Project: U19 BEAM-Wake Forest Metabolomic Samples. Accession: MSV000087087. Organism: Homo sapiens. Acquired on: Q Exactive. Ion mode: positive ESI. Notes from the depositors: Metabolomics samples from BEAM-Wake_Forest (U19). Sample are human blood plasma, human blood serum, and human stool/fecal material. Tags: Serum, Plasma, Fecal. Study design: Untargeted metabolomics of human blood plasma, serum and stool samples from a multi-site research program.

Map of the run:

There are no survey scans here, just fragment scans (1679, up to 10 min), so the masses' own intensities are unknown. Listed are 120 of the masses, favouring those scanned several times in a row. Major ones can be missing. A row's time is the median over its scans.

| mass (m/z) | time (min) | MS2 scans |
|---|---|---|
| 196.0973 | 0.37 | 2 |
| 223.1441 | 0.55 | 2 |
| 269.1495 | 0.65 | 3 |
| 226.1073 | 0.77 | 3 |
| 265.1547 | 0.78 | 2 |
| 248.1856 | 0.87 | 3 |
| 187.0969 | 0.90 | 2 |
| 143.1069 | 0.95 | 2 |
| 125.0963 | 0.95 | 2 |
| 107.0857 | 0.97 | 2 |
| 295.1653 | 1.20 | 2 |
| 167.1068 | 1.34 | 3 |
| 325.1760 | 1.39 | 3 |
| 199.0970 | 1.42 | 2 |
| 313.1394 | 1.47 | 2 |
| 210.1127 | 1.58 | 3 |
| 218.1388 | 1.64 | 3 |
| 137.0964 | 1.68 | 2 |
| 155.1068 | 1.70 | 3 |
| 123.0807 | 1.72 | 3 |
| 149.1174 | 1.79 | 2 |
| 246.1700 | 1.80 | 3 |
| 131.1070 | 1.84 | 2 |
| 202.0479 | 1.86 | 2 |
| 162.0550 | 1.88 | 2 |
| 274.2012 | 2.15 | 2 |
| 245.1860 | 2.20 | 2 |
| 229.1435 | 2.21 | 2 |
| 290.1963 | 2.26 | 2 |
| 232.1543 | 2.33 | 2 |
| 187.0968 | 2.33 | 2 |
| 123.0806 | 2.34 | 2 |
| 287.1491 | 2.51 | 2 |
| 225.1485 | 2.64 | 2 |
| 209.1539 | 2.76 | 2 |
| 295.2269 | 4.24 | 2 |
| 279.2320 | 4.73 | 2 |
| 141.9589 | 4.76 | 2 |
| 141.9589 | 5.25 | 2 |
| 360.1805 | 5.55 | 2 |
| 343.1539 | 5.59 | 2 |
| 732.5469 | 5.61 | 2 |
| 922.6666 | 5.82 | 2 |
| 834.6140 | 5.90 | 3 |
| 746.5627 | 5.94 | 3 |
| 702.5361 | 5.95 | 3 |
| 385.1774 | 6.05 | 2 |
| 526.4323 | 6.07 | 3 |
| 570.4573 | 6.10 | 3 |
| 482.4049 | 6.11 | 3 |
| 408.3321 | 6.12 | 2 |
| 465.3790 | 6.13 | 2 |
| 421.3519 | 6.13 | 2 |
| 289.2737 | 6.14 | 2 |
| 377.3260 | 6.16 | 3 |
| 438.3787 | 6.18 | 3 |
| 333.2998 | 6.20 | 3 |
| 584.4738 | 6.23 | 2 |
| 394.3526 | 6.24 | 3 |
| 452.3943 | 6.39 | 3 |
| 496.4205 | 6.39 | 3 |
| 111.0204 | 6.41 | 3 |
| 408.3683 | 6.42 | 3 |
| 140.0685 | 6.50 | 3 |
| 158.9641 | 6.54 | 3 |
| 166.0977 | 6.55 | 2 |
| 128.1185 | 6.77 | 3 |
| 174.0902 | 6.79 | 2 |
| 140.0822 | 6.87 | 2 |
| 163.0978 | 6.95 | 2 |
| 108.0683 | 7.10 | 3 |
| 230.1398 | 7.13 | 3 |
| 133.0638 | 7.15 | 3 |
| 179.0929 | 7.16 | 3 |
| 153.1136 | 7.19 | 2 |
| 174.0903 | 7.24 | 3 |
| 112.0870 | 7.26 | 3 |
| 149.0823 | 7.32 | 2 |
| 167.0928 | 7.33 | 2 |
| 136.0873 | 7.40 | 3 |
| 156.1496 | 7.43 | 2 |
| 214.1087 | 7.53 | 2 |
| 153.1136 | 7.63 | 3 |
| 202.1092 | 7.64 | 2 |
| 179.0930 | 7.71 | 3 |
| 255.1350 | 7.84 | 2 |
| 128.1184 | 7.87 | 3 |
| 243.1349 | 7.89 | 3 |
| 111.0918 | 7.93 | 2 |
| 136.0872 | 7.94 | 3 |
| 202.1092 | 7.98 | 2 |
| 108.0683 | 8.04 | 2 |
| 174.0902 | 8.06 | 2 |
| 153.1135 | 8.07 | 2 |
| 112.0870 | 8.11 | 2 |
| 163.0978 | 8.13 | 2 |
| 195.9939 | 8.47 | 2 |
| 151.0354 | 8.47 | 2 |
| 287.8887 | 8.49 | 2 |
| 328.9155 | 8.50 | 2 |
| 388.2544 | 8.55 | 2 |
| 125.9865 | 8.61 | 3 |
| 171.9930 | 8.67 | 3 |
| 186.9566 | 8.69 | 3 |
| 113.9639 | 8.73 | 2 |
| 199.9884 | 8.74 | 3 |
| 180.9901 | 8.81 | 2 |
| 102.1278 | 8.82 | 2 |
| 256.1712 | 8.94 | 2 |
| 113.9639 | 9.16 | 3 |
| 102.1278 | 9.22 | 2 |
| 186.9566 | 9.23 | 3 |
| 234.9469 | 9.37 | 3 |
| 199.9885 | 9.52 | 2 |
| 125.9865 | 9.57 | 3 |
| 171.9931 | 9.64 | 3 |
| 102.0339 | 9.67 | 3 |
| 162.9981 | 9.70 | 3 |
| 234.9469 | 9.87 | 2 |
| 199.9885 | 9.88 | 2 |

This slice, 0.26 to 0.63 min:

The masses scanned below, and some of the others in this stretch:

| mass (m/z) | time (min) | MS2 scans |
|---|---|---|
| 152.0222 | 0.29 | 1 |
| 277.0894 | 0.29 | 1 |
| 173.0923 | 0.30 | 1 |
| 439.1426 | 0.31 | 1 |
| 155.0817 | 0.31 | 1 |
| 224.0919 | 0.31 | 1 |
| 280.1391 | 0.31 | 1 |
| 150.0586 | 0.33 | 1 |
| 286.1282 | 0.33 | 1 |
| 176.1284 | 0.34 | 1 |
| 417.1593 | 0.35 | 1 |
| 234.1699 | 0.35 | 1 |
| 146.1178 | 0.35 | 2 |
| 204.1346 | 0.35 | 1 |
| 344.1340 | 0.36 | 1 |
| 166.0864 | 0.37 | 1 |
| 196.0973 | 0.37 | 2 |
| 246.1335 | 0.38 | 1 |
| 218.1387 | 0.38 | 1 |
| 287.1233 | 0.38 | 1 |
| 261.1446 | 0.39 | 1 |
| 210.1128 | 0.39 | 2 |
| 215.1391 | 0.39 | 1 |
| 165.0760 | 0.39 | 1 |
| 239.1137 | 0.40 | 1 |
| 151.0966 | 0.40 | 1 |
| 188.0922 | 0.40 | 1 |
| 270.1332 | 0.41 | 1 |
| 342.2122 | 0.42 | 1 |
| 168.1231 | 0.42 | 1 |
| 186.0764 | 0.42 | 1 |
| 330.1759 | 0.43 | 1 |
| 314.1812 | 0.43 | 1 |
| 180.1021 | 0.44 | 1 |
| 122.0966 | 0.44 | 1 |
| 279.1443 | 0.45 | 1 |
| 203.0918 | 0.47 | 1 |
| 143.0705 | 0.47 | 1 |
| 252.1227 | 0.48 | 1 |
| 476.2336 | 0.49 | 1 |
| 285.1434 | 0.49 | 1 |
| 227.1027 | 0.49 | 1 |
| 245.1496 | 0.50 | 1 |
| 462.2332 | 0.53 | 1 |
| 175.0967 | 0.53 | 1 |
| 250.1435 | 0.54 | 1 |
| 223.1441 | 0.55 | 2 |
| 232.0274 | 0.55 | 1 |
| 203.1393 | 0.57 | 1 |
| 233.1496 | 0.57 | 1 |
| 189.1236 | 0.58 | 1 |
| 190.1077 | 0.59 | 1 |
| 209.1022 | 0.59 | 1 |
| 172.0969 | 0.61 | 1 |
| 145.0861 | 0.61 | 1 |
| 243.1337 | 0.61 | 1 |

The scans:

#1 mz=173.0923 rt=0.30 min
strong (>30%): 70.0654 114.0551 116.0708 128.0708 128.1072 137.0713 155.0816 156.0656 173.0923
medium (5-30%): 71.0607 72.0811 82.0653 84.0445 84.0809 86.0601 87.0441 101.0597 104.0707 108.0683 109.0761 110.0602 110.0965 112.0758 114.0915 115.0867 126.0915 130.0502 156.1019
Likely formula C7H12N2O3 ([M+H]+, ion C7H13N2O3+). Estimated probability 0.73.
Possible structures for C7H12N2O3 [M+H]+ (probability):
- 0.38 4-(1H-imidazol-5-yl)butane-1,2,3-triol, OCC(O)C(O)Cc1cnc[nH]1
- 0.62 other
Assigned peaks:
- 70.0654: C4H8N+
- 71.0607: C3H7N2+
- 72.0811: C4H10N+
- 82.0653: C5H8N+ (C2H5NO3 lost)
- 84.0445: C4H6NO+ (C3H7NO2 lost)
- 84.0809: C5H10N+ (C2H3NO3 lost)
- 86.0601: C4H8NO+ (C3H5NO2 lost)
- 87.0441: C4H7O2+ (C3H6N2O lost)
- 101.0597: C5H9O2+ (C2H4N2O lost)
- 104.0707: C4H10NO2+ (C3H3NO lost)
- 108.0683: C6H8N2+•
- 109.0761: C6H9N2+ (CH2O2 + H2O lost)
- 110.0602: C6H8NO+ (CH5NO2 lost)
- 112.0758: C6H10NO+ (CH3NO2 lost)
- 114.0551: C5H8NO2+ (C2H5NO lost)
- 114.0915: C6H12NO+ (CHNO2 lost)
- 115.0867: C5H11N2O+ (C2H2O2 lost)
- 116.0708: C5H10NO2+ (C2H3NO lost)
- 128.0708: C6H10NO2+ (CH3NO lost)
- 130.0502: C5H8NO3+ (C2H5N lost)
- 137.0713: C7H9N2O+ (2 H2O lost)
- 155.0816: C7H11N2O2+ (H2O lost)
- 156.0656: C7H10NO3+ (NH3 lost)
- 173.0923: precursor

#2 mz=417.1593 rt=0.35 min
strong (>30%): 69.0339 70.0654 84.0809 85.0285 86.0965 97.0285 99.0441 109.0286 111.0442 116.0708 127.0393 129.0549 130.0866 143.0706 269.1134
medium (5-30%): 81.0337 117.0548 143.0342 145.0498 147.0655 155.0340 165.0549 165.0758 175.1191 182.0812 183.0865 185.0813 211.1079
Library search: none. Candidate ion formulas, none certain: C20H25N4O4S+ 0.70. The first would be C20H24N4O4S as [M+H]+. If C20H25N4O4S+: assigned ions: 211.1079 C10H15N2O3+, 185.0813 C9H13O4+, 182.0812 C9H12NO3+, 175.1191 C6H15N4O2+, 165.0549 C9H9O3+, 155.0340 C7H7O4+, 147.0655 C6H11O4+, 145.0498 C6H9O4+, 143.0706 C7H11O3+, 143.0342 C6H7O4+, 130.0866 C6H12NO2+, 129.0549 C6H9O3+, 127.0393 C6H7O3+, 117.0548 C5H9O3+, 116.0708 C5H10NO2+, 111.0442 C6H7O2+, 109.0286 C6H5O2+, 99.0441 C5H7O2+, 97.0285 C5H5O2+, 86.0965 C5H12N+, 85.0285 C4H5O2+, 84.0809 C5H10N+, 81.0337 C5H5O+, 70.0654 C4H8N+, 69.0339 C4H5O+.

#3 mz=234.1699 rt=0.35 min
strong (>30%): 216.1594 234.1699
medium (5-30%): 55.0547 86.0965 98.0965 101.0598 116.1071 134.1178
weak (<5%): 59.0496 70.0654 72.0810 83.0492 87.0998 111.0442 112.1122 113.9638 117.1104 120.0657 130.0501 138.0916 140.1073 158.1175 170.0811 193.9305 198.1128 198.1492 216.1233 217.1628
Likely formula C11H23NO4 ([M+H]+, ion C11H24NO4+). Estimated probability 0.96.
Possible structures for C11H23NO4 [M+H]+ (probability):
- 0.11 CC(O)CN(CCCCC(=O)O)CC(C)O (in silico)
- 0.89 other
Assigned peaks:
- 55.0547: C4H7+
- 59.0496: C3H7O+
- 70.0654: C4H8N+
- 72.0810: C4H10N+
- 83.0492: C5H7O+
- 86.0965: C5H12N+
- 98.0965: C6H12N+
- 101.0598: C5H9O2+
- 111.0442: C6H7O2+
- 112.1122: C7H14N+
- 116.1071: C6H14NO+
- 120.0657: C4H10NO3+
- 134.1178: C6H16NO2+
- 138.0916: C8H12NO+
- 140.1073: C8H14NO+
- 158.1175: C8H16NO2+ (C3H8O2 lost)
- 198.1492: C11H20NO2+ (2 H2O lost)
- 216.1594: C11H22NO3+ (H2O lost)
- 234.1699: precursor

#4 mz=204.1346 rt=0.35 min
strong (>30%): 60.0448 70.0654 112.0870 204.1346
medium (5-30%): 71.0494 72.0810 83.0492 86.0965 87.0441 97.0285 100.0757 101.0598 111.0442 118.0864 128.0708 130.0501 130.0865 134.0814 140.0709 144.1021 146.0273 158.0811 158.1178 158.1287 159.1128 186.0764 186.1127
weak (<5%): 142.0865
Likely formula C8H17N3O3 ([M+H]+, ion C8H18N3O3+). Estimated probability 0.82.
Assigned peaks:
- 60.0448: C2H6NO+
- 70.0654: C4H8N+
- 71.0494: C4H7O+
- 72.0810: C4H10N+
- 83.0492: C5H7O+
- 86.0965: C5H12N+
- 87.0441: C4H7O2+
- 97.0285: C5H5O2+
- 100.0757: C5H10NO+
- 101.0598: C5H9O2+
- 111.0442: C6H7O2+
- 112.0870: C5H10N3+ (C3H8O3 lost)
- 118.0864: C5H12NO2+ (C3H6N2O lost)
- 128.0708: C6H10NO2+ (C2H8N2O lost)
- 130.0501: C5H8NO3+ (C3H10N2 lost)
- 130.0865: C6H12NO2+ (C2H6N2O lost)
- 134.0814: C5H12NO3+ (C3H6N2 lost)
- 140.0709: C7H10NO2+
- 142.0865: C7H12NO2+ (CH6N2O lost)
- 144.1021: C7H14NO2+ (CH4N2O lost)
- 158.0811: C7H12NO3+ (CH6N2 lost)
- 158.1287: C7H16N3O+ (CH2O2 lost)
- 159.1128: C7H15N2O2+ (CH3NO lost)
- 204.1346: precursor

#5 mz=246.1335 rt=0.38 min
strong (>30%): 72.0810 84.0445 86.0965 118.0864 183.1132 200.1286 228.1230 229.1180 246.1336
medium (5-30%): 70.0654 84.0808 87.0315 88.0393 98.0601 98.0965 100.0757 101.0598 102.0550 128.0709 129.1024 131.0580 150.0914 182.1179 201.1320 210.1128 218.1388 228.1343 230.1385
The ion is C11H20NO5+. Estimated probability 0.95. Class: Carboxylic acids and derivatives.
Assigned peaks:
- 70.0654: C4H8N+
- 72.0810: C4H10N+
- 84.0445: C4H6NO+
- 84.0808: C5H10N+
- 86.0965: C5H12N+
- 88.0393: C3H6NO2+
- 98.0601: C5H8NO+
- 98.0965: C6H12N+
- 100.0757: C5H10NO+
- 101.0598: C5H9O2+
- 102.0550: C4H8NO2+
- 118.0864: C5H12NO2+
- 128.0709: C6H10NO2+
- 150.0914: C9H12NO+
- 182.1179: C10H16NO2+ (CH2O2 + H2O lost)
- 200.1286: C10H18NO3+ (CH2O2 lost)
- 210.1128: C11H16NO3+ (2 H2O lost)
- 218.1388: C10H20NO4+ (CO lost)
- 228.1230: C11H18NO4+ (H2O lost)
- 246.1336: precursor

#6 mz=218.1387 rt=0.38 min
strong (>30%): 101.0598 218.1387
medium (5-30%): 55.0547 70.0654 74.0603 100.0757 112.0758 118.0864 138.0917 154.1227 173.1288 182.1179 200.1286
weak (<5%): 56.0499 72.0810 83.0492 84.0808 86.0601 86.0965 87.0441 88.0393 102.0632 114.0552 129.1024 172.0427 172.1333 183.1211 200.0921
The ion is C10H20NO4+. Estimated probability 1.00.
Assigned peaks:
- 55.0547: C4H7+
- 56.0499: C3H6N+
- 70.0654: C4H8N+
- 72.0810: C4H10N+
- 74.0603: C3H8NO+
- 83.0492: C5H7O+
- 84.0808: C5H10N+
- 86.0601: C4H8NO+
- 86.0965: C5H12N+
- 87.0441: C4H7O2+
- 88.0393: C3H6NO2+
- 100.0757: C5H10NO+
- 101.0598: C5H9O2+
- 112.0758: C6H10NO+
- 114.0552: C5H8NO2+
- 118.0864: C5H12NO2+
- 138.0917: C8H12NO+
- 154.1227: C9H16NO+ (CH2O2 + H2O lost)
- 172.1333: C9H18NO2+ (CH2O2 lost)
- 182.1179: C10H16NO2+ (2 H2O lost)
- 200.1286: C10H18NO3+ (H2O lost)
- 218.1387: precursor

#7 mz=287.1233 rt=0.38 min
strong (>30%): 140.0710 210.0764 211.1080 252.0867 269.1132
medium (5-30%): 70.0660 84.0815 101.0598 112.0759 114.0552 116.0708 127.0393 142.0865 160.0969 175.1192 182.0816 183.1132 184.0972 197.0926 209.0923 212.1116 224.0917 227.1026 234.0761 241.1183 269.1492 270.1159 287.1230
The ion is C12H19N2O6+. Estimated probability 0.98.
Assigned peaks:
- 70.0660: C4H8N+
- 84.0815: C5H10N+
- 101.0598: C5H9O2+
- 112.0759: C6H10NO+
- 114.0552: C5H8NO2+
- 116.0708: C5H10NO2+
- 127.0393: C6H7O3+
- 140.0710: C7H10NO2+
- 142.0865: C7H12NO2+
- 160.0969: C7H14NO3+
- 182.0816: C9H12NO3+
- 183.1132: C9H15N2O2+
- 184.0972: C9H14NO3+
- 197.0926: C9H13N2O3+ (C3H6O3 lost)
- 209.0923: C10H13N2O3+ (C2H6O3 lost)
- 210.0764: C10H12NO4+ (C2H7NO2 lost)
- 211.1080: C10H15N2O3+ (C2H4O3 lost)
- 224.0917: C11H14NO4+ (CH5NO2 lost)
- 227.1026: C10H15N2O4+ (C2H4O2 lost)
- 234.0761: C12H12NO4+ (2 H2O + NH3 lost)
- 241.1183: C11H17N2O4+ (CH2O2 lost)
- 252.0867: C12H14NO5+ (H2O + NH3 lost)
- 269.1132: C12H17N2O5+ (H2O lost)
- 287.1230: precursor

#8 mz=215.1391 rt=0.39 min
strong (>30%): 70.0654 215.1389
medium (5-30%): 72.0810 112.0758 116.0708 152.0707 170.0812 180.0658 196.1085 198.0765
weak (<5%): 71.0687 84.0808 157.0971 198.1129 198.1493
Likely formula C10H18N2O3 ([M+H]+, ion C10H19N2O3+). Estimated probability 0.94.
Possible structures for C10H18N2O3 [M+H]+ (probability):
- 0.15 H-Pro-Val-OH, CC(C)C(NC(=O)C1CCCN1)C(=O)O
- 0.85 other
Assigned peaks:
- 70.0654: C4H8N+
- 72.0810: C4H10N+
- 84.0808: C5H10N+
- 112.0758: C6H10NO+
- 116.0708: C5H10NO2+ (C5H9NO lost)
- 152.0707: C8H10NO2+
- 157.0971: C7H13N2O2+ (C3H6O lost)
- 170.0812: C8H12NO3+ (C2H7N lost)
- 198.1129: C10H16NO3+ (NH3 lost)
- 215.1389: precursor

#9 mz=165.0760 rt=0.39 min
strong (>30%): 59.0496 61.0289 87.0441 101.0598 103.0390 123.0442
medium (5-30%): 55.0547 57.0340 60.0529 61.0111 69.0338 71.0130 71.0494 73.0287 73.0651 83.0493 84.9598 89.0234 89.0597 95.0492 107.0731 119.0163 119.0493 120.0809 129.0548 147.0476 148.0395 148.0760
Formula only (level 4): ion C6H13O5+; adduct uncertain.
Assigned peaks:
- 55.0547: C4H7+
- 57.0340: C3H5O+
- 59.0496: C3H7O+
- 61.0289: C2H5O2+
- 69.0338: C4H5O+
- 71.0130: C3H3O2+
- 71.0494: C4H7O+ (C2H6O4 lost)
- 73.0287: C3H5O2+ (C3H8O3 lost)
- 73.0651: C4H9O+ (C2H4O4 lost)
- 83.0493: C5H7O+
- 87.0441: C4H7O2+ (C2H6O3 lost)
- 89.0234: C3H5O3+ (C3H8O2 lost)
- 89.0597: C4H9O2+ (C2H4O3 lost)
- 101.0598: C5H9O2+ (CH2O2 + H2O lost)
- 103.0390: C4H7O3+ (C2H6O2 lost)
- 129.0548: C6H9O3+ (2 H2O lost)

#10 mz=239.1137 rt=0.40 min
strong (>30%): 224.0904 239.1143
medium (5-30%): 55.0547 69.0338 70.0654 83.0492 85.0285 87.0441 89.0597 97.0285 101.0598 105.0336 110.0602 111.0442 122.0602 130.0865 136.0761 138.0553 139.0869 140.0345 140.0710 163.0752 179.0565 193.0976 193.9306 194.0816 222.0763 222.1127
Best ion formula, uncertain: C10H15N4O3+. This spectrum alone may not be enough to confirm it. Estimated probability 0.74.
Assigned peaks:
- 55.0547: C4H7+
- 69.0338: C4H5O+
- 70.0654: C4H8N+
- 83.0492: C5H7O+
- 85.0285: C4H5O2+
- 87.0441: C4H7O2+
- 89.0597: C4H9O2+
- 97.0285: C5H5O2+
- 101.0598: C5H9O2+
- 105.0336: C7H5O+
- 110.0602: C6H8NO+
- 111.0442: C6H7O2+
- 122.0602: C7H8NO+
- 130.0865: C6H12NO2+
- 136.0761: C8H10NO+
- 138.0553: C7H8NO2+
- 139.0869: C7H11N2O+
- 140.0345: C6H6NO3+ (C4H9N3 lost)
- 140.0710: C7H10NO2+ (C3H5N3O lost)
- 179.0565: C7H7N4O2+ (C3H8O lost)
- 224.0904: C9H12N4O3+•
- 239.1143: precursor

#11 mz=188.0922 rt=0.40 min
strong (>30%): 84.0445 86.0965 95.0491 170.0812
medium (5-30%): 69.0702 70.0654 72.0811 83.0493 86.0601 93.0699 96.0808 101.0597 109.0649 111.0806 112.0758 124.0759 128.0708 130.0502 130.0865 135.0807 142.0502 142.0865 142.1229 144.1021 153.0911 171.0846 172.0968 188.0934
The ion is C8H14NO4+. Estimated probability 0.99.
Assigned peaks:
- 69.0702: C5H9+
- 70.0654: C4H8N+
- 72.0811: C4H10N+
- 83.0493: C5H7O+
- 84.0445: C4H6NO+
- 86.0601: C4H8NO+
- 86.0965: C5H12N+
- 93.0699: C7H9+ (CH5NO4 lost)
- 95.0491: C6H7O+ (C2H7NO3 lost)
- 96.0808: C6H10N+ (C2H4O4 lost)
- 101.0597: C5H9O2+ (C3H5NO2 lost)
- 109.0649: C7H9O+ (CH5NO3 lost)
- 111.0806: C7H11O+ (CH3NO3 lost)
- 112.0758: C6H10NO+ (C2H4O3 lost)
- 124.0759: C7H10NO+ (CH2O2 + H2O lost)
- 128.0708: C6H10NO2+ (C2H4O2 lost)
- 130.0502: C5H8NO3+ (C3H6O lost)
- 130.0865: C6H12NO2+ (C2H2O2 lost)
- 142.0502: C6H8NO3+ (C2H6O lost)
- 142.0865: C7H12NO2+ (CH2O2 lost)
- 144.1021: C7H14NO2+ (CO2 lost)
- 170.0812: C8H12NO3+ (H2O lost)
- 188.0934: precursor

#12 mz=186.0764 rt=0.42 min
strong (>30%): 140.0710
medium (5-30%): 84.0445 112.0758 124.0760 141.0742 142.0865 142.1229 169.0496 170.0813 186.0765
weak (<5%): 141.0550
The ion is C8H12NO4+. Estimated probability 1.00.
Assigned peaks:
- 84.0445: C4H6NO+
- 112.0758: C6H10NO+ (C2H2O3 lost)
- 124.0760: C7H10NO+ (CH2O3 lost)
- 140.0710: C7H10NO2+ (CH2O2 lost)
- 141.0550: C7H9O3+ (CH3NO lost)
- 142.0865: C7H12NO2+ (CO2 lost)
- 169.0496: C8H9O4+ (NH3 lost)
- 186.0765: precursor

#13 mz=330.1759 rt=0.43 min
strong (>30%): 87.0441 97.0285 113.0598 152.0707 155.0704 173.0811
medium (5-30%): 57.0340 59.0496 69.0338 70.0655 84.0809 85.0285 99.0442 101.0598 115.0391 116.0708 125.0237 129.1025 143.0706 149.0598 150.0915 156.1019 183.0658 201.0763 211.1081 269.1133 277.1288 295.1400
The ion is C12H28NO9+. Estimated probability 0.94.
Assigned peaks:
- 57.0340: C3H5O+
- 59.0496: C3H7O+
- 69.0338: C4H5O+
- 85.0285: C4H5O2+
- 87.0441: C4H7O2+
- 97.0285: C5H5O2+
- 99.0442: C5H7O2+
- 101.0598: C5H9O2+
- 113.0598: C6H9O2+
- 115.0391: C5H7O3+
- 125.0237: C6H5O3+
- 143.0706: C7H11O3+
- 149.0598: C9H9O2+
- 150.0915: C9H12NO+
- 152.0707: C8H10NO2+
- 155.0704: C8H11O3+
- 156.1019: C8H14NO2+
- 173.0811: C8H13O4+
- 183.0658: C9H11O4+
- 201.0763: C9H13O5+
- 277.1288: C12H21O7+ (2 H2O + NH3 lost)
- 295.1400: C12H23O8+ (H2O + NH3 lost)

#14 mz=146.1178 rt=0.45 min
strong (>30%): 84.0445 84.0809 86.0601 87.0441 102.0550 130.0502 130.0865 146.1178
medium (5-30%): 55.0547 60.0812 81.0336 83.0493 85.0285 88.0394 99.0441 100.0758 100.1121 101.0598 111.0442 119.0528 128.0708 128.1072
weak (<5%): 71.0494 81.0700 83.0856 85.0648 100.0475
The ion is C7H16NO2+. Estimated probability 0.99.
Assigned peaks:
- 55.0547: C4H7+ (C3H9NO2 lost)
- 60.0812: C3H10N+ (C4H6O2 lost)
- 71.0494: C4H7O+ (C3H9NO lost)
- 81.0700: C6H9+
- 83.0493: C5H7O+
- 83.0856: C6H11+ (CH5NO2 lost)
- 84.0445: C4H6NO+
- 84.0809: C5H10N+ (C2H6O2 lost)
- 85.0648: C5H9O+ (C2H7NO lost)
- 86.0601: C4H8NO+ (C3H8O lost)
- 87.0441: C4H7O2+ (C3H9N lost)
- 88.0394: C3H6NO2+ (C4H10 lost)
- 100.0758: C5H10NO+ (C2H6O lost)
- 100.1121: C6H14N+ (CH2O2 lost)
- 101.0598: C5H9O2+ (C2H7N lost)
- 102.0550: C4H8NO2+ (C3H8 lost)
- 128.1072: C7H14NO+ (H2O lost)
- 130.0865: C6H12NO2+ (CH4 lost)
- 146.1178: precursor

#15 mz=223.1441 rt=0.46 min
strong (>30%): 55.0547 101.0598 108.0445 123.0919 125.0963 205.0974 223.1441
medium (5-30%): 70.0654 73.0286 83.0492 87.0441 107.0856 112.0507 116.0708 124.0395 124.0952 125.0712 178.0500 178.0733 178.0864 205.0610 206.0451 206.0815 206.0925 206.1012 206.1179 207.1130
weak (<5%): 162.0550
The ion is C12H19N2O2+. Estimated probability 0.96.
Assigned peaks:
- 55.0547: C4H7+
- 70.0654: C4H8N+
- 73.0286: C3H5O2+
- 83.0492: C5H7O+
- 87.0441: C4H7O2+
- 101.0598: C5H9O2+
- 107.0856: C8H11+
- 108.0445: C6H6NO+
- 116.0708: C5H10NO2+
- 123.0919: C7H11N2+
- 124.0395: C6H6NO2+ (C6H13N lost)
- 125.0712: C6H9N2O+ (C6H10O lost)
- 125.0963: C8H13O+ (C4H6N2O lost)
- 178.0864: C10H12NO2+ (C2H7N lost)
- 206.1179: C12H16NO2+ (NH3 lost)
- 207.1130: C11H15N2O2+ (CH4 lost)
- 223.1441: precursor

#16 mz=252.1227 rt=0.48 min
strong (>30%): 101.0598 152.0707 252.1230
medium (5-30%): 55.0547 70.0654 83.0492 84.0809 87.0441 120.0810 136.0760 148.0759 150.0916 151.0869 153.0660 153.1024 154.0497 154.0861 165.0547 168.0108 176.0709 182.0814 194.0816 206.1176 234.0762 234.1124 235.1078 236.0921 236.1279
The ion is C13H18NO4+. Estimated probability 0.99.
Assigned peaks:
- 55.0547: C4H7+
- 70.0654: C4H8N+
- 83.0492: C5H7O+
- 84.0809: C5H10N+
- 87.0441: C4H7O2+
- 101.0598: C5H9O2+
- 120.0810: C8H10N+
- 136.0760: C8H10NO+
- 148.0759: C9H10NO+
- 150.0916: C9H12NO+
- 152.0707: C8H10NO2+
- 154.0497: C7H8NO3+ (C6H10O lost)
- 154.0861: C8H12NO2+ (C5H6O2 lost)
- 165.0547: C9H9O3+ (C4H9NO lost)
- 176.0709: C10H10NO2+ (C3H8O2 lost)
- 182.0814: C9H12NO3+ (C4H6O lost)
- 194.0816: C10H12NO3+ (C3H6O lost)
- 206.1176: C12H16NO2+ (CH2O2 lost)
- 234.1124: C13H16NO3+ (H2O lost)
- 236.0921: C12H14NO4+ (CH4 lost)
- 252.1230: precursor

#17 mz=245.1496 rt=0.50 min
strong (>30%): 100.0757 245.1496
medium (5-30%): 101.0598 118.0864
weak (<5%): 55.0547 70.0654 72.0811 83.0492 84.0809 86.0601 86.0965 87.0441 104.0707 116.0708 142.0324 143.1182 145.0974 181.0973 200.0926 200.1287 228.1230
The ion is C11H21N2O4+. Estimated probability 1.00.
Assigned peaks:
- 55.0547: C4H7+
- 70.0654: C4H8N+
- 72.0811: C4H10N+
- 83.0492: C5H7O+
- 84.0809: C5H10N+
- 86.0601: C4H8NO+
- 86.0965: C5H12N+
- 87.0441: C4H7O2+
- 100.0757: C5H10NO+
- 101.0598: C5H9O2+
- 104.0707: C4H10NO2+
- 116.0708: C5H10NO2+
- 118.0864: C5H12NO2+
- 143.1182: C7H15N2O+
- 145.0974: C6H13N2O2+
- 181.0973: C9H13N2O2+
- 200.0926: C9H14NO4+ (C2H7N lost)
- 200.1287: C10H18NO3+ (CH3NO lost)
- 228.1230: C11H18NO4+ (NH3 lost)
- 245.1496: precursor

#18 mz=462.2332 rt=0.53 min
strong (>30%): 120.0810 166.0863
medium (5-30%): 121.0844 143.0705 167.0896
Level 4: C21H36NO10+.
Assigned peaks:
- 143.0705: C7H11O3+
- 166.0863: C9H12NO2+

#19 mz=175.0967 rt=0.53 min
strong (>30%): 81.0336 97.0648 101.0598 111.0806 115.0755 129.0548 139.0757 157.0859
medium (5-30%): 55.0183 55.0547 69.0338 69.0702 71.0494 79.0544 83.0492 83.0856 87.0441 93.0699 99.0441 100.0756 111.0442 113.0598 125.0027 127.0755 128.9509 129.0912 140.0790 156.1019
Likely formula C8H14O4 ([M+H]+, ion C8H15O4+). Estimated probability 0.84.
Assigned peaks:
- 55.0183: C3H3O+
- 55.0547: C4H7+
- 69.0338: C4H5O+
- 69.0702: C5H9+
- 71.0494: C4H7O+
- 79.0544: C6H7+
- 81.0336: C5H5O+
- 83.0492: C5H7O+ (C3H8O3 lost)
- 83.0856: C6H11+ (C2H4O4 lost)
- 87.0441: C4H7O2+ (C4H8O2 lost)
- 93.0699: C7H9+
- 97.0648: C6H9O+ (C2H6O3 lost)
- 99.0441: C5H7O2+ (C3H8O2 lost)
- 101.0598: C5H9O2+ (C3H6O2 lost)
- 111.0442: C6H7O2+
- 111.0806: C7H11O+ (CH2O2 + H2O lost)
- 113.0598: C6H9O2+ (C2H6O2 lost)
- 115.0755: C6H11O2+ (C2H4O2 lost)
- 127.0755: C7H11O2+ (CH4O2 lost)
- 129.0548: C6H9O3+ (C2H6O lost)
- 129.0912: C7H13O2+ (CH2O2 lost)
- 139.0757: C8H11O2+ (2 H2O lost)
- 157.0859: C8H13O3+ (H2O lost)

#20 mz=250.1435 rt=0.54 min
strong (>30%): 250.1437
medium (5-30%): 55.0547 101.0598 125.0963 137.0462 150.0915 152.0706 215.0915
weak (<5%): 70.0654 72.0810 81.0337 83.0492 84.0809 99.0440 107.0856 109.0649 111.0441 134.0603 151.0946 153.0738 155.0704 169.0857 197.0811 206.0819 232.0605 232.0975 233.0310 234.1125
The ion is C14H20NO3+. Estimated probability 0.96.
Assigned peaks:
- 55.0547: C4H7+
- 70.0654: C4H8N+
- 72.0810: C4H10N+
- 81.0337: C5H5O+
- 83.0492: C5H7O+
- 84.0809: C5H10N+
- 99.0440: C5H7O2+
- 101.0598: C5H9O2+
- 107.0856: C8H11+
- 109.0649: C7H9O+
- 111.0441: C6H7O2+
- 125.0963: C8H13O+
- 134.0603: C8H8NO+
- 150.0915: C9H12NO+
- 152.0706: C8H10NO2+ (C6H10O lost)
- 155.0704: C8H11O3+ (C6H9N lost)
- 169.0857: C9H13O3+ (C5H7N lost)
- 206.0819: C11H12NO3+ (C3H8 lost)
- 234.1125: C13H16NO3+ (CH4 lost)
- 250.1437: precursor

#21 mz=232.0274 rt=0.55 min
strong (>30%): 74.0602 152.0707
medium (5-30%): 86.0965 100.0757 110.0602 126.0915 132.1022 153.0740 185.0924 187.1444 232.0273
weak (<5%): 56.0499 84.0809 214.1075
Likely Paracetamol sulfate, CC(=O)Nc1ccc(OS(=O)(=O)O)cc1 (C8H9NO5S, [M+H]+). Estimated probability 0.82.
Possible structures for C8H9NO5S [M+H]+ (probability):
- 0.82 Paracetamol sulfate, CC(=O)Nc1ccc(OS(=O)(=O)O)cc1
- 0.18 other
Assigned peaks:
- 56.0499: C3H6N+
- 84.0809: C5H10N+
- 100.0757: C5H10NO+
- 110.0602: C6H8NO+
- 152.0707: C8H10NO2+ from *Oc1ccc(NC(C)=O)cc1
- 232.0273: precursor

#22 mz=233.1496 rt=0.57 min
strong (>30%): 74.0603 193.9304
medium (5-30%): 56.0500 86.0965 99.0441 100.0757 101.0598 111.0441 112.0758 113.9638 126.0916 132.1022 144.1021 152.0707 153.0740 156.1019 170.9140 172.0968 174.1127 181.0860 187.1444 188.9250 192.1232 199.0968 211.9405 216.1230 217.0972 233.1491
Likely formula C10H20N2O4 ([M+H]+, ion C10H21N2O4+). Estimated probability 0.98.
Possible structures for C10H20N2O4 [M+H]+ (probability):
- 0.16 Threonylleucine, CC(C)CC(NC(=O)C(N)C(C)O)C(=O)O
- 0.08 Thr-Ile, CCC(C)C(NC(=O)C(N)C(C)O)C(=O)O
- 0.76 other
Assigned peaks:
- 56.0500: C3H6N+
- 74.0603: C3H8NO+
- 86.0965: C5H12N+
- 99.0441: C5H7O2+
- 100.0757: C5H10NO+
- 101.0598: C5H9O2+
- 111.0441: C6H7O2+
- 112.0758: C6H10NO+
- 126.0916: C7H12NO+
- 132.1022: C6H14NO2+
- 144.1021: C7H14NO2+ (C3H7NO2 lost)
- 152.0707: C8H10NO2+
- 156.1019: C8H14NO2+ (C2H7NO2 lost)
- 172.0968: C8H14NO3+ (C2H7NO lost)
- 174.1127: C8H16NO3+ (C2H5NO lost)
- 187.1444: C9H19N2O2+ (CH2O2 lost)
- 192.1232: C8H18NO4+ (C2H3N lost)
- 216.1230: C10H18NO4+ (NH3 lost)
- 233.1491: precursor

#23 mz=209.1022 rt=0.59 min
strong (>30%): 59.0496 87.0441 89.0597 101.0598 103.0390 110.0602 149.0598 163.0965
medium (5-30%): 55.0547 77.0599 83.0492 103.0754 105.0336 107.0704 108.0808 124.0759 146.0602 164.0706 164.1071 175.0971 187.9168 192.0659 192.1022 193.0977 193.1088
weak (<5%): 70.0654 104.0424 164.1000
The ion is C8H17O6+. Estimated probability 0.97.
Assigned peaks:
- 55.0547: C4H7+
- 59.0496: C3H7O+
- 77.0599: C3H9O2+
- 83.0492: C5H7O+
- 87.0441: C4H7O2+
- 89.0597: C4H9O2+
- 101.0598: C5H9O2+
- 103.0390: C4H7O3+
- 103.0754: C5H11O2+
- 105.0336: C7H5O+
- 107.0704: C4H11O3+
- 163.0965: C7H15O4+ (CH2O2 lost)

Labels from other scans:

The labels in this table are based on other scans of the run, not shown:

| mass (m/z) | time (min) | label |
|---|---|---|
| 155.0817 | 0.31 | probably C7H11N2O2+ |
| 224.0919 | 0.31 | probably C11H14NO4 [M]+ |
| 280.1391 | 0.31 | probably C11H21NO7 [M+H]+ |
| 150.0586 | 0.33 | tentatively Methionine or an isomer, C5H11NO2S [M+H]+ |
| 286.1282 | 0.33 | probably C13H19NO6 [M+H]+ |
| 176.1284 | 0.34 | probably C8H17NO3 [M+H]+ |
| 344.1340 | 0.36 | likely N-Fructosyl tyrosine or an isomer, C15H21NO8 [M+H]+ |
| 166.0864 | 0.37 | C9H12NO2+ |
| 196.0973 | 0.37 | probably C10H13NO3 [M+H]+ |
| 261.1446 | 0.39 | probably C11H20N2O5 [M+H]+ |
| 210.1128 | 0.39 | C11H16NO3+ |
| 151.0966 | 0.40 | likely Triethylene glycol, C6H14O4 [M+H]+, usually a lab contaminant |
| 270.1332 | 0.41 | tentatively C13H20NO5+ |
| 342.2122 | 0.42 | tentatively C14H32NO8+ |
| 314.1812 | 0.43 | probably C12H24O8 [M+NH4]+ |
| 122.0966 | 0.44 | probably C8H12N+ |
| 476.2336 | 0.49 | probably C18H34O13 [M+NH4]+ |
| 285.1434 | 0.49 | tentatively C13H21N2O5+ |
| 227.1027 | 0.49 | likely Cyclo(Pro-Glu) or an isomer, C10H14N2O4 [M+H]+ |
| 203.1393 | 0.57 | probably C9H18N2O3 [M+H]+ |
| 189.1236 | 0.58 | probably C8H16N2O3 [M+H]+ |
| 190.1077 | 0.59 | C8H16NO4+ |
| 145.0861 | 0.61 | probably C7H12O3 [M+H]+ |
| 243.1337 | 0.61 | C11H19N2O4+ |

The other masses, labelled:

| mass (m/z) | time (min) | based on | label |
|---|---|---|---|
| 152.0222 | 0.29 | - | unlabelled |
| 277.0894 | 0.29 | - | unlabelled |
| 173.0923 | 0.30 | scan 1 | probably C7H12N2O3 [M+H]+ |
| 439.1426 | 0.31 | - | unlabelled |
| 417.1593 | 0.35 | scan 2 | unlabelled |
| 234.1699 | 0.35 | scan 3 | probably C11H23NO4 [M+H]+ |
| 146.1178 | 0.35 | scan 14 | C7H16NO2+ |
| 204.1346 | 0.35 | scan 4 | probably C8H17N3O3 [M+H]+ |
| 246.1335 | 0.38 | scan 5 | C11H20NO5+ |
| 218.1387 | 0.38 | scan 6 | C10H20NO4+ |
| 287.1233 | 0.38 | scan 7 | C12H19N2O6+ |
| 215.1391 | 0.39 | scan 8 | probably C10H18N2O3 [M+H]+ |
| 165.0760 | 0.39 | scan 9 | C6H13O5+ |
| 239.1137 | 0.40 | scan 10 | tentatively C10H15N4O3+ |
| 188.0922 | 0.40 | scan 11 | C8H14NO4+ |
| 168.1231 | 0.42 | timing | probably [M+NH4]+ of the molecule that gives 151.0966 (likely Triethylene glycol), usually a lab contaminant |
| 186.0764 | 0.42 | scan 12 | C8H12NO4+ |
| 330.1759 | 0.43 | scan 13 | C12H28NO9+ |
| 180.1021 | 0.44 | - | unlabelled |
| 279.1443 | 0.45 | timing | probably [M+H-H2O]+ of the molecule that gives 314.1812 (C12H24O8) |
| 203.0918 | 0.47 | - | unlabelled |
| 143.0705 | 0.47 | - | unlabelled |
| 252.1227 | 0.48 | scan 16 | C13H18NO4+ |
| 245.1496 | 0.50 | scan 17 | C11H21N2O4+ |
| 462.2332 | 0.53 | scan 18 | C21H36NO10+ |
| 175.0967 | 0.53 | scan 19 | probably C8H14O4 [M+H]+ |
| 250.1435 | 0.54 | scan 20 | C14H20NO3+ |
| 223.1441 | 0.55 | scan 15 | C12H19N2O2+ |
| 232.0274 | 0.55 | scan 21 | likely Paracetamol sulfate, C8H9NO5S [M+H]+ |
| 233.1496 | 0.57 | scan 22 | probably C10H20N2O4 [M+H]+ |
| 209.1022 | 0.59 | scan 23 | C8H17O6+ |
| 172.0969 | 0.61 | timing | probably [M+H-NH3]+ of the molecule that gives 189.1236 (C8H16N2O3) |

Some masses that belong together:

- At 0.40 min, 2 masses probably come from one molecule, likely Triethylene glycol (C6H14O4), usually a lab contaminant: 151.0966 [M+H]+ and 168.1231 [M+NH4]+.
- At 0.43 min, 2 masses probably come from one molecule, C12H24O8: 314.1812 [M+NH4]+ and 279.1443 [M+H-H2O]+.
- At 0.58 min, 2 masses probably come from one molecule, C8H16N2O3: 189.1236 [M+H]+ and 172.0969 [M+H-NH3]+.